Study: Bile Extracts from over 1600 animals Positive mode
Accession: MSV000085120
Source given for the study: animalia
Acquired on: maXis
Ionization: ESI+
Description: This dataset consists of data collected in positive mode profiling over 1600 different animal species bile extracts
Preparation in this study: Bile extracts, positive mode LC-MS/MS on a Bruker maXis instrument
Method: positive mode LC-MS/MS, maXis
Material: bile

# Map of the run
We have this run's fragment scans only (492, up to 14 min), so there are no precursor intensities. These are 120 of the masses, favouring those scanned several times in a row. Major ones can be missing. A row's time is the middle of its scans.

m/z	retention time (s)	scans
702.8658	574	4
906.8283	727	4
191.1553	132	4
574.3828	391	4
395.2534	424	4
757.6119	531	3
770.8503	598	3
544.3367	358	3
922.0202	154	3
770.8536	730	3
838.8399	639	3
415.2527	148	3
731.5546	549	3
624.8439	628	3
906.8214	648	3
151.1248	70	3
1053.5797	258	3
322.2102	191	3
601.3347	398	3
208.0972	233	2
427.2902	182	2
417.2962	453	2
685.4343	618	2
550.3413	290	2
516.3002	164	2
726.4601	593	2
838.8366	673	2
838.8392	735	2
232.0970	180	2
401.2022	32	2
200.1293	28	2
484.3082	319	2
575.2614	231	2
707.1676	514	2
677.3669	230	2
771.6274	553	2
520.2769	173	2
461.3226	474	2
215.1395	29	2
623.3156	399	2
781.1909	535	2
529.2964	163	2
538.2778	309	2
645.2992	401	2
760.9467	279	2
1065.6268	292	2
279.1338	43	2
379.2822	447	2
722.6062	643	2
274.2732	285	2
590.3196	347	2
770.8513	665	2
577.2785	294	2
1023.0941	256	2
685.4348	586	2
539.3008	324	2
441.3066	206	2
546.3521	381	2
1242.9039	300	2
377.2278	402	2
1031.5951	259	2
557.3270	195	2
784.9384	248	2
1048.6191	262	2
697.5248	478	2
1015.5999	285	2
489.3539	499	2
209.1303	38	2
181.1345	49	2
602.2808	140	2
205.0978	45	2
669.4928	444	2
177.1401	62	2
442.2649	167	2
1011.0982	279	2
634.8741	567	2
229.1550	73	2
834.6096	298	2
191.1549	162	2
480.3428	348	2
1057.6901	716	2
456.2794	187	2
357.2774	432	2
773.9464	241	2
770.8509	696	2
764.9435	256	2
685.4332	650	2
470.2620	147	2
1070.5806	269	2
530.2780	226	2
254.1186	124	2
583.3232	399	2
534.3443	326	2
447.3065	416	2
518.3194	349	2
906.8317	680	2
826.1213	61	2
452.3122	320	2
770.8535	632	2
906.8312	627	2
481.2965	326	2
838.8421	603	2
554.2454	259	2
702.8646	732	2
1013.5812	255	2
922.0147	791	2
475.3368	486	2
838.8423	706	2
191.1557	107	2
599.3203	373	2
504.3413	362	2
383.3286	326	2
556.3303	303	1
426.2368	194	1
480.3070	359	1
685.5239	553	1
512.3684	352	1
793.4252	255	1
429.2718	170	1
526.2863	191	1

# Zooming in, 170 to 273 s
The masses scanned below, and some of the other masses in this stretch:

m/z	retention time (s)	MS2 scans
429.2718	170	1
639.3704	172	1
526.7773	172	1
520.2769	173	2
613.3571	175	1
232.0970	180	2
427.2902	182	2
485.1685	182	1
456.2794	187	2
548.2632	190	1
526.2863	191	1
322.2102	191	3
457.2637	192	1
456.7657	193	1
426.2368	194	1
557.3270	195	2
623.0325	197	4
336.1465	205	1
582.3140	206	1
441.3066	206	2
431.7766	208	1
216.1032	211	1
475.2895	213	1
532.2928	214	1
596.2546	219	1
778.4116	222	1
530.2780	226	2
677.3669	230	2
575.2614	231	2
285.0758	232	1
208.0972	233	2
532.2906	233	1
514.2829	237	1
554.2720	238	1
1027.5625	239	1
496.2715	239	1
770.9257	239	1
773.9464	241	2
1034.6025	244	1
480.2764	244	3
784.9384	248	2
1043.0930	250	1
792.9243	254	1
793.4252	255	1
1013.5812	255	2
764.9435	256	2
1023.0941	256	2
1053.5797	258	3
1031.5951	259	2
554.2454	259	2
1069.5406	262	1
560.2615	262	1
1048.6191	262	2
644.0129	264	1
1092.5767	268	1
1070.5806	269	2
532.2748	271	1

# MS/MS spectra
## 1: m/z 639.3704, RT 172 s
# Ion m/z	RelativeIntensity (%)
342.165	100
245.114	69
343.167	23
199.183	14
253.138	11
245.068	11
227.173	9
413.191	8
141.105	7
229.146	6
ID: Likely formula C30H50N6O9 ([M+H]+, ion C30H51N6O9+). Estimated probability 0.90.
Fragment ions:
413.191: C19H29N2O8+
199.183: C11H23N2O+

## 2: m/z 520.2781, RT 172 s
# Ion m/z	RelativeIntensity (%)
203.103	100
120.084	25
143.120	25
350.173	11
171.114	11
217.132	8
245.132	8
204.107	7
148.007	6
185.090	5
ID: Likely formula C25H37N5O7 ([M+H]+, ion C25H38N5O7+). Estimated probability 0.95.
Fragment ions:
203.103: C8H15N2O4+
171.114: C8H15N2O2+
143.120: C7H15N2O+

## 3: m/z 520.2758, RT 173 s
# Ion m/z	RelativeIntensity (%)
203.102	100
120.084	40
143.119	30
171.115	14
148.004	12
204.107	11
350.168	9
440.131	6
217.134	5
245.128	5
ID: Likely formula C25H37N5O7 ([M+H]+, ion C25H38N5O7+). Estimated probability 0.96.
Fragment ions:
217.134: C13H17N2O+
203.102: C8H15N2O4+
143.119: C7H15N2O+

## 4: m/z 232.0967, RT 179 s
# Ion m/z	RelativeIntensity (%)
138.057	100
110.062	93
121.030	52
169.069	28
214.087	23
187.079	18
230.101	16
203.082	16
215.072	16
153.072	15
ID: Ion formula probably C13H14NO3+. Much of the strong signal is not assigned to this ion.

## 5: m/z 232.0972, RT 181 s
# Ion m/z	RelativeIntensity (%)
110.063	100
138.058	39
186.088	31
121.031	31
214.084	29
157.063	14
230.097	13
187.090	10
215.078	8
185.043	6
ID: The ion is C13H14NO3+. A better scan would help confirm this. Much of the strong signal is not assigned to this ion.

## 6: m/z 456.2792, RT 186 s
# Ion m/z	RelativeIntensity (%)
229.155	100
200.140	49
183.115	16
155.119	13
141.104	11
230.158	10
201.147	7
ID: Ion formula probably C21H38N5O6+. Estimated probability 0.56.
Fragment ions:
229.155: C11H21N2O3+
200.140: C9H18N3O2+
183.115: C9H15N2O2+
155.119: C8H15N2O+
141.104: C7H13N2O+

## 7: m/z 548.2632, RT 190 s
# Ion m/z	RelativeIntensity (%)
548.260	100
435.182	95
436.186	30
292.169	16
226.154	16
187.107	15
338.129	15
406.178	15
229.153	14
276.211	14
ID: No confident formula. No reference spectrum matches.

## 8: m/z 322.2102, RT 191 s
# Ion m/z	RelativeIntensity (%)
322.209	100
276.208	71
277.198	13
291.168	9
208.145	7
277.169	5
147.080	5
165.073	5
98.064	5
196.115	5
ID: Mass differences fit CH5N to 291.168, CH2O2 to 276.208. Ranked ion formulas (unconfirmed): C17H28N3O3+, score 0.24. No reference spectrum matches.

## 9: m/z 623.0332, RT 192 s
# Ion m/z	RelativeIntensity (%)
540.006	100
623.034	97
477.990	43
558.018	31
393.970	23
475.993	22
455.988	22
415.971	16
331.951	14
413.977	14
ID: Ranked ion formulas (unconfirmed): C21H19O22+, score 0.15. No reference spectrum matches.

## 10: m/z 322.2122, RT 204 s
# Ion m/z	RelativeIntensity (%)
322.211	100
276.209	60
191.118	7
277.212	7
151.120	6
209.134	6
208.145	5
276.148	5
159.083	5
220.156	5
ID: Mass differences fit CH2O2 to 276.209. Ranked ion formulas (unconfirmed): C17H28N3O3+, score 0.71. The first would be C17H27N3O3 as [M+H]+. Assuming C17H28N3O3+: assigned product ions: 276.209 C16H26N3O+, 209.134 C16H17+, 208.145 C11H18N3O+, 191.118 C11H15N2O+. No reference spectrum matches.

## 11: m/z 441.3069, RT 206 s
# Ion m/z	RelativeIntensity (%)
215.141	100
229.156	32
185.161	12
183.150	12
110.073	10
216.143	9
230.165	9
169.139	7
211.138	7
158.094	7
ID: Ion formula probably C22H41N4O5+. A better scan would help confirm this. Estimated probability 0.71.
Fragment ions:
230.165: C14H20N3+
229.156: C11H21N2O3+
183.150: C10H19N2O+

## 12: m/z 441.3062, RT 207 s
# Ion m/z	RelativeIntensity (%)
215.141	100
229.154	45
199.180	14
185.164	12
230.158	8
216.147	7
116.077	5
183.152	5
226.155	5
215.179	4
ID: Ion formula probably C22H41N4O5+. A better scan would help confirm this. Estimated probability 0.69.
Fragment ions:
229.154: C11H21N2O3+
226.155: C11H20N3O2+
215.179: C16H23+
215.141: C10H19N2O3+
199.180: C11H23N2O+
185.164: C10H21N2O+
183.152: C10H19N2O+

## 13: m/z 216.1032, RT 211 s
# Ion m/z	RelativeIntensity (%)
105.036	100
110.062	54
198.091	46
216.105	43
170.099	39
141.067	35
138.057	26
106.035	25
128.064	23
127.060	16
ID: Mass differences fit CH2O2 to 170.099, C6H6 to 138.057. No confident formula. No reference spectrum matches.

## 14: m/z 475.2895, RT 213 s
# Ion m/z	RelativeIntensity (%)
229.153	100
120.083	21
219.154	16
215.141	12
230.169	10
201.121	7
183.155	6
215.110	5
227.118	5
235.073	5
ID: Likely formula C25H38N4O5 ([M+H]+, ion C25H39N4O5+). A better scan would help confirm this. Estimated probability 0.83.
Fragment ions:
229.153: C11H21N2O3+
227.118: C14H15N2O+
120.083: C8H10N+

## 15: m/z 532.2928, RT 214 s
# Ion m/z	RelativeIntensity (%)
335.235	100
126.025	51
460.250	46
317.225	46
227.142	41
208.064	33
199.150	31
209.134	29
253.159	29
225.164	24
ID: Likely formula C26H45NO8S ([M+H]+, ion C26H46NO8S+). Estimated probability 0.96.
Chance of each structure for C26H45NO8S [M+H]+:
CC(CCC(=O)NCCS(=O)(=O)O)C1CCC2(O)C3C(O)CC4CC(O)CC(O)C4(C)C3CCC12C 4%
CC(CCC(=O)NCCS(=O)(=O)O)C1CCC2C3C(O)C(O)C4CC(O)CCC4(C)C3CC(O)C12C (in silico) 3%
CC(CCC(=O)NCCS(=O)(=O)O)C1CCC2C3C(O)CC4CC(O)CC(O)C4(C)C3CC(O)C12C (in silico) 3%
none of these 90%
Fragment ions:
460.250: C26H38NO4S+
335.235: C24H31O+
317.225: C24H29+
253.159: C18H21O+
227.142: C16H19O+
225.164: C17H21+
208.064: C7H14NO4S+

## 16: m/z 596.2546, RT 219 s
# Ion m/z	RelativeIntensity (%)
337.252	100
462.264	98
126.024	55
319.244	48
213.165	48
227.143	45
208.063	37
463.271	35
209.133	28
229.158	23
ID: [M+H]+ of C26H45NO10S2; a weak lead is 3-Sulfocholyltaurine, CC(CCC(=O)NCCS(=O)(=O)O)C1CCC2C3C(O)CC4CC(OS(=O)(=O)O)CCC4(C)C3CC(O)C12C or something close to it. Estimated probability 0.52.
Chance of each structure for C26H45NO10S2 [M+H]+:
3-Sulfocholyltaurine, CC(CCC(=O)NCCS(=O)(=O)O)C1CCC2C3C(O)CC4CC(OS(=O)(=O)O)CCC4(C)C3CC(O)C12C 40%
CC(CCC(=O)NCCS(=O)(=O)O)C1CCC2C3C(OS(=O)(=O)O)CC4CC(O)CCC4(C)C3CC(O)C12C 13%
CC(CCC(=O)NCCS(=O)(=O)O)C1CCC2C3C(OS(=O)(=O)O)C(O)C4CC(O)CCC4(C)C3CCC12C 6%
none of these 41%
Fragment ions:
463.271: C23H43O7S+
337.252: C24H33O+
229.158: C16H21O+
227.143: C16H19O+
209.133: C16H17+

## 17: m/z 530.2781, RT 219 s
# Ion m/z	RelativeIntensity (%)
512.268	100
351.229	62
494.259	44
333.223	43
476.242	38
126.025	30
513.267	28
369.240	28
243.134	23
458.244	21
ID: Ion formula probably C26H44NO8S+. Estimated probability 0.55. Likely class: Steroids and steroid derivatives.
Fragment ions:
512.268: C26H42NO7S+
494.259: C26H40NO6S+
476.242: C26H38NO5S+
369.240: C24H33O3+
351.229: C24H31O2+

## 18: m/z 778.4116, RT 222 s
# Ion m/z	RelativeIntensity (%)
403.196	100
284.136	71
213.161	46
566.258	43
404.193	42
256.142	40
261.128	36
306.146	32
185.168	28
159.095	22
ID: [M+H]+ of C40H55N7O9; a weak lead is CCC(C)C(N)C(=O)NC(C(=O)NC(Cc1ccc(O)cc1)C(=O)N1CCCC1C(=O)NC(Cc1c[nH]c2ccccc12)C(=O)NC(C(=O)O)C(C)O)C(C)C or something close to it. A better scan would help confirm this. Estimated probability 0.51.
Chance of each structure for C40H55N7O9 [M+H]+:
CCC(C)C(N)C(=O)NC(C(=O)NC(Cc1ccc(O)cc1)C(=O)N1CCCC1C(=O)NC(Cc1c[nH]c2ccccc12)C(=O)NC(C(=O)O)C(C)O)C(C)C 19%
none of these 81%
Fragment ions:
261.128: C19H17O+
213.161: C11H21N2O2+

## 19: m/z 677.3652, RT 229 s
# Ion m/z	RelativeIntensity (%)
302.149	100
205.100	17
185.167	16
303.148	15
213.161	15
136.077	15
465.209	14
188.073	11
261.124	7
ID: Likely formula C36H48N6O7 ([M+H]+, ion C36H49N6O7+). Estimated probability 0.95. Likely class: Polypeptides.
Chance of each structure for C36H48N6O7 [M+H]+:
CCC(C)C(N)C(=O)NC(C(=O)NC(Cc1ccc(O)cc1)C(=O)N1CCCC1C(=O)NC(Cc1c[nH]c2ccccc12)C(=O)O)C(C)C 20%
CCC(C)C(NC(=O)C(N)C(C)C)C(=O)NC(Cc1ccc(O)cc1)C(=O)N1CCCC1C(=O)NC(Cc1c[nH]c2ccccc12)C(=O)O (in silico) 13%
none of these 67%
Fragment ions:
465.209: C20H29N6O7+
261.124: C14H17N2O3+
213.161: C11H21N2O2+
188.073: C11H10NO2+
185.167: C10H21N2O+
136.077: C8H10NO+

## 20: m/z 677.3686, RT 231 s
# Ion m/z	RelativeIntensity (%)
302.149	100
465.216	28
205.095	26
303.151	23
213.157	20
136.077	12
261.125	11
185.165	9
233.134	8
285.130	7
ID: Likely formula C36H48N6O7 ([M+H]+, ion C36H49N6O7+). Estimated probability 0.91.
Chance of each structure for C36H48N6O7 [M+H]+:
CCC(C)C(N)C(=O)NC(C(=O)NC(Cc1ccc(O)cc1)C(=O)N1CCCC1C(=O)NC(Cc1c[nH]c2ccccc12)C(=O)O)C(C)C 20%
CCC(C)C(NC(=O)C(N)C(C)C)C(=O)NC(Cc1ccc(O)cc1)C(=O)N1CCCC1C(=O)NC(Cc1c[nH]c2ccccc12)C(=O)O (in silico) 13%
none of these 67%
Fragment ions:
465.216: C25H29N4O5+
185.165: C10H21N2O+
136.077: C8H10NO+

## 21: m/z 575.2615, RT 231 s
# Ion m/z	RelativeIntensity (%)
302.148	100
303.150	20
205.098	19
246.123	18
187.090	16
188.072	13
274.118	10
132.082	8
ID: The ion is C30H35N6O6+. Estimated probability 0.98.
Fragment ions:
246.123: C13H16N3O2+
205.098: C11H13N2O2+
188.072: C11H10NO2+
132.082: C9H10N+

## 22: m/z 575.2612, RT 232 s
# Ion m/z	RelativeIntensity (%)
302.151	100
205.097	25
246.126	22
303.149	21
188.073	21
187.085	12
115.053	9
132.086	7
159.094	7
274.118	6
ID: The ion is C30H35N6O6+. Estimated probability 0.98.
Fragment ions:
205.097: C11H13N2O2+
188.073: C11H10NO2+
159.094: C10H11N2+
115.053: C9H7+

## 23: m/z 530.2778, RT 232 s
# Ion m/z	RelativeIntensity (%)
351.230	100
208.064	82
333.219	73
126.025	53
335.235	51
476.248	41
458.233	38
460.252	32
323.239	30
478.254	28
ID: The ion is C26H44NO8S+. Estimated probability 0.96.
Chance of each structure for C26H43NO8S [M+H]+:
CC(C=CC(=O)NCCS(=O)(=O)O)C1CCC2C3C(O)C(O)C4CC(O)CCC4(C)C3CC(O)C12C 12%
CC(CCC(=O)NCCS(=O)(=O)O)C1CCC2C3C(OO)C=C4CC(O)CCC4(C)C3CC(O)C12C (in silico) 3%
none of these 85%
Fragment ions:
476.248: C26H38NO5S+
458.233: C26H36NO4S+
351.230: C24H31O2+
335.235: C24H31O+
333.219: C24H29O+
208.064: C7H14NO4S+

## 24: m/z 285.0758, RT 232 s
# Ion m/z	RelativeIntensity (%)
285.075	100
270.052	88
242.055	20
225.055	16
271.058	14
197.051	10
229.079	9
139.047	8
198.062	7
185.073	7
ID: Likely formula C16H12O5 ([M+H]+, ion C16H13O5+). Estimated probability 0.85.
Fragment ions:
285.075: C16H13O5+ precursor
225.055: C14H9O3+

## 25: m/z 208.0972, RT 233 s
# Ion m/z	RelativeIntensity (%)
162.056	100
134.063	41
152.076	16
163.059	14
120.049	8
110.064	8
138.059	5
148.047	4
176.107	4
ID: Ion formula probably C11H14NO3+. This ion alone may not settle the call. Estimated probability 0.59.
Fragment ions:
162.056: C9H8NO2+

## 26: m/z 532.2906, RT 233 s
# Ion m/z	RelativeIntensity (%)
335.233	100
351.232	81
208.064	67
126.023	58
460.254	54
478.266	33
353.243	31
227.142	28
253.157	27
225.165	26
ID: The ion is C26H46NO8S+. Estimated probability 0.99.
Fragment ions:
478.266: C26H40NO5S+
460.254: C26H38NO4S+
351.232: C24H31O2+
253.157: C18H21O+
227.142: C16H19O+
208.064: C7H14NO4S+
126.023: C2H8NO3S+

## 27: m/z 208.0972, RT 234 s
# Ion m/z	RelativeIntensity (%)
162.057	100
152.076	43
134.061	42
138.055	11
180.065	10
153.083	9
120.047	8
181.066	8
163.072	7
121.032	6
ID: Mass differences fit C2H4 to 180.065, C2H6O to 162.057. No confident formula. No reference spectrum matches.

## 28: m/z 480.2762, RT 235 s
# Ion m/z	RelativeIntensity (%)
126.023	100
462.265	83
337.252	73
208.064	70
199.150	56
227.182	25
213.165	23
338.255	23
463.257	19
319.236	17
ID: The ion is C26H42NO5S+. Estimated probability 1.00.
Fragment ions:
463.257: C26H39O5S+
462.265: C26H40NO4S+
337.252: C24H33O+
213.165: C16H21+
208.064: C7H14NO4S+
126.023: C2H8NO3S+

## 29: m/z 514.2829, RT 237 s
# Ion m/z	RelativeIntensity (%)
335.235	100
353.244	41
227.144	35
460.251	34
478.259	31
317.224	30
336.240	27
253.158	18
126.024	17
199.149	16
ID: The ion is C26H44NO7S+. Estimated probability 1.00.
Fragment ions:
478.259: C26H40NO5S+
460.251: C26H38NO4S+
353.244: C24H33O2+
335.235: C24H31O+
317.224: C24H29+
253.158: C18H21O+
227.144: C16H19O+
199.149: C15H19+

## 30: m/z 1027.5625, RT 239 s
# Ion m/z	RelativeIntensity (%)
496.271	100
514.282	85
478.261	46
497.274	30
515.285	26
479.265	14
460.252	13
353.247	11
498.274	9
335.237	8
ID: The ion is C52H87N2O14S2+. Estimated probability 0.99.

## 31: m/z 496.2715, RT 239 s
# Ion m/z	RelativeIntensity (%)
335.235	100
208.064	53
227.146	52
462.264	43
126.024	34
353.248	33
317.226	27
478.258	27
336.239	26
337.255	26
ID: The ion is C26H42NO6S+. Estimated probability 1.00.
Fragment ions:
478.258: C26H40NO5S+
335.235: C24H31O+
317.226: C24H29+
208.064: C7H14NO4S+

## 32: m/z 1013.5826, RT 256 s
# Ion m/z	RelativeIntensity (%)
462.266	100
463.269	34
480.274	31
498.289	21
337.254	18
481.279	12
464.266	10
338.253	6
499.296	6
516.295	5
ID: Ion formula probably C52H89N2O13S2+. This ion alone may not settle the call. Estimated probability 0.62.

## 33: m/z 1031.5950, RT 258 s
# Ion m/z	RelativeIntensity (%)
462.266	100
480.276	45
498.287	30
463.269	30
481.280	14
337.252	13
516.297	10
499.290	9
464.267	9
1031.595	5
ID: The ion is C52H91N2O14S2+. Estimated probability 1.00.

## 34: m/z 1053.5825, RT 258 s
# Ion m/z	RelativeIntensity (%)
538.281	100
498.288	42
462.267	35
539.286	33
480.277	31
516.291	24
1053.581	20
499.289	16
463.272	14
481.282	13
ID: The ion is C52H90N2NaO14S2+. Estimated probability 1.00. Likely class: Steroids and steroid derivatives.

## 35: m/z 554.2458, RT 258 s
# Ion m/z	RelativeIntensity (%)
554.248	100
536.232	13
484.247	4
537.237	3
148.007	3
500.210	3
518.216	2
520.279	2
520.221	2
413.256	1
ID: Ion formula probably C29H36N3O8+. A better scan would help confirm this.

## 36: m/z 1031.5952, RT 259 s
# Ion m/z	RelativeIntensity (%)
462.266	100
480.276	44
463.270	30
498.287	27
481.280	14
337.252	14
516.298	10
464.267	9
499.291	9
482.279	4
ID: The ion is C52H91N2O14S2+. Estimated probability 1.00. Likely class: Steroids and steroid derivatives.

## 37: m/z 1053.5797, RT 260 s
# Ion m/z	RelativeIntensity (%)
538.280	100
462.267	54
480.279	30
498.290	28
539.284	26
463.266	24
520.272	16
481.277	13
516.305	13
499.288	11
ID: The ion is C52H90N2NaO14S2+. Estimated probability 1.00.

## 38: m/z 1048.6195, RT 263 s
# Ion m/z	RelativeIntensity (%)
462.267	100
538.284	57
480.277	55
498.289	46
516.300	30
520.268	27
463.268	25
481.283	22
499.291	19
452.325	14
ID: The ion is C52H94N3O14S2+. This ion alone may not settle the call. Estimated probability 0.92.

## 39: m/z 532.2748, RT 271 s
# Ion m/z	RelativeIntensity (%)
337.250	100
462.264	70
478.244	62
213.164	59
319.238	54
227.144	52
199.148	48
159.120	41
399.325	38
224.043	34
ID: Level 4: C26H46NO6S2+.
Fragment ions:
478.244: C26H40NO3S2+
462.264: C26H40NO4S+
337.250: C24H33O+
227.144: C16H19O+
224.043: C7H14NO3S2+
213.164: C16H21+
199.148: C15H19+
159.120: C9H19S+

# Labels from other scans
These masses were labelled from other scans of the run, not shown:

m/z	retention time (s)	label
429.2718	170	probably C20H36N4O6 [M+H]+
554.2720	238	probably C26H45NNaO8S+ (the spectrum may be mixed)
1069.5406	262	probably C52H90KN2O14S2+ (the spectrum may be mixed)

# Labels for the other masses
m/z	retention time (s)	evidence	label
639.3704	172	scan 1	probably C30H50N6O9 [M+H]+
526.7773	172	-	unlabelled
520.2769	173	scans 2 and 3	probably C25H37N5O7 [M+H]+
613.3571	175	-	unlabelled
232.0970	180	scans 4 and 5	tentatively C13H14NO3+ (the spectrum may be mixed)
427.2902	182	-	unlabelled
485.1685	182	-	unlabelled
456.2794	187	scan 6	tentatively C21H38N5O6+
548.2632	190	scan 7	unlabelled
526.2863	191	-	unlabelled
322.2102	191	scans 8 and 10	unlabelled
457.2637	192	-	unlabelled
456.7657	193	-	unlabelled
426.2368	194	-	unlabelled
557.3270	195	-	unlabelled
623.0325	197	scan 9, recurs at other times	unlabelled (perhaps background, or a peak's tail)
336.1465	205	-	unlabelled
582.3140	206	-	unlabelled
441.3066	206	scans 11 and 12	tentatively C22H41N4O5+
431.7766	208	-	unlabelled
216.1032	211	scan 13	unlabelled
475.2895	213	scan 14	probably C25H38N4O5 [M+H]+
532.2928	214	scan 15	probably C26H45NO8S [M+H]+
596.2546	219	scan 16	tentatively 3-Sulfocholyltaurine or an isomer, C26H45NO10S2 [M+H]+
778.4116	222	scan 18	tentatively CCC(C)C(N)C(=O)NC(C(=O)NC(Cc1ccc(O)cc1)C(=O)N1CCCC1C(=O)NC(Cc1c[nH]c2ccccc12)C(=O)NC(C(=O)O)C(C)O)C(C)C or an isomer, C40H55N7O9 [M+H]+
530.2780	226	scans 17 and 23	tentatively C26H44NO8S+
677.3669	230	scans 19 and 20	probably C36H48N6O7 [M+H]+
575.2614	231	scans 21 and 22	C30H35N6O6+
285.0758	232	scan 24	probably C16H12O5 [M+H]+
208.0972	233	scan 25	tentatively C11H14NO3+
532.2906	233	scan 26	C26H46NO8S+
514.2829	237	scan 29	C26H44NO7S+
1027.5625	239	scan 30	C52H87N2O14S2+
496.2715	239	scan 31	C26H42NO6S+
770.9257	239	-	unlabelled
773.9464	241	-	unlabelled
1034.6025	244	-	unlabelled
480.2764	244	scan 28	C26H42NO5S+
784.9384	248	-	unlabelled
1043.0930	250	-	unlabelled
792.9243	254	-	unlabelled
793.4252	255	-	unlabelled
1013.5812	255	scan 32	tentatively C52H89N2O13S2+
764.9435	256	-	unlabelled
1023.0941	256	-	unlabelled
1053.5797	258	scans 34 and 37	C52H90N2NaO14S2+
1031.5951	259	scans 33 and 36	C52H91N2O14S2+
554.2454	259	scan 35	tentatively C29H36N3O8+
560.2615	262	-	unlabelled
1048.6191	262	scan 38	probably C52H94N3O14S2+
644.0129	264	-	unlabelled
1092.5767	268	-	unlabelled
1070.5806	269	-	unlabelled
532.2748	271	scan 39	C26H46NO6S2+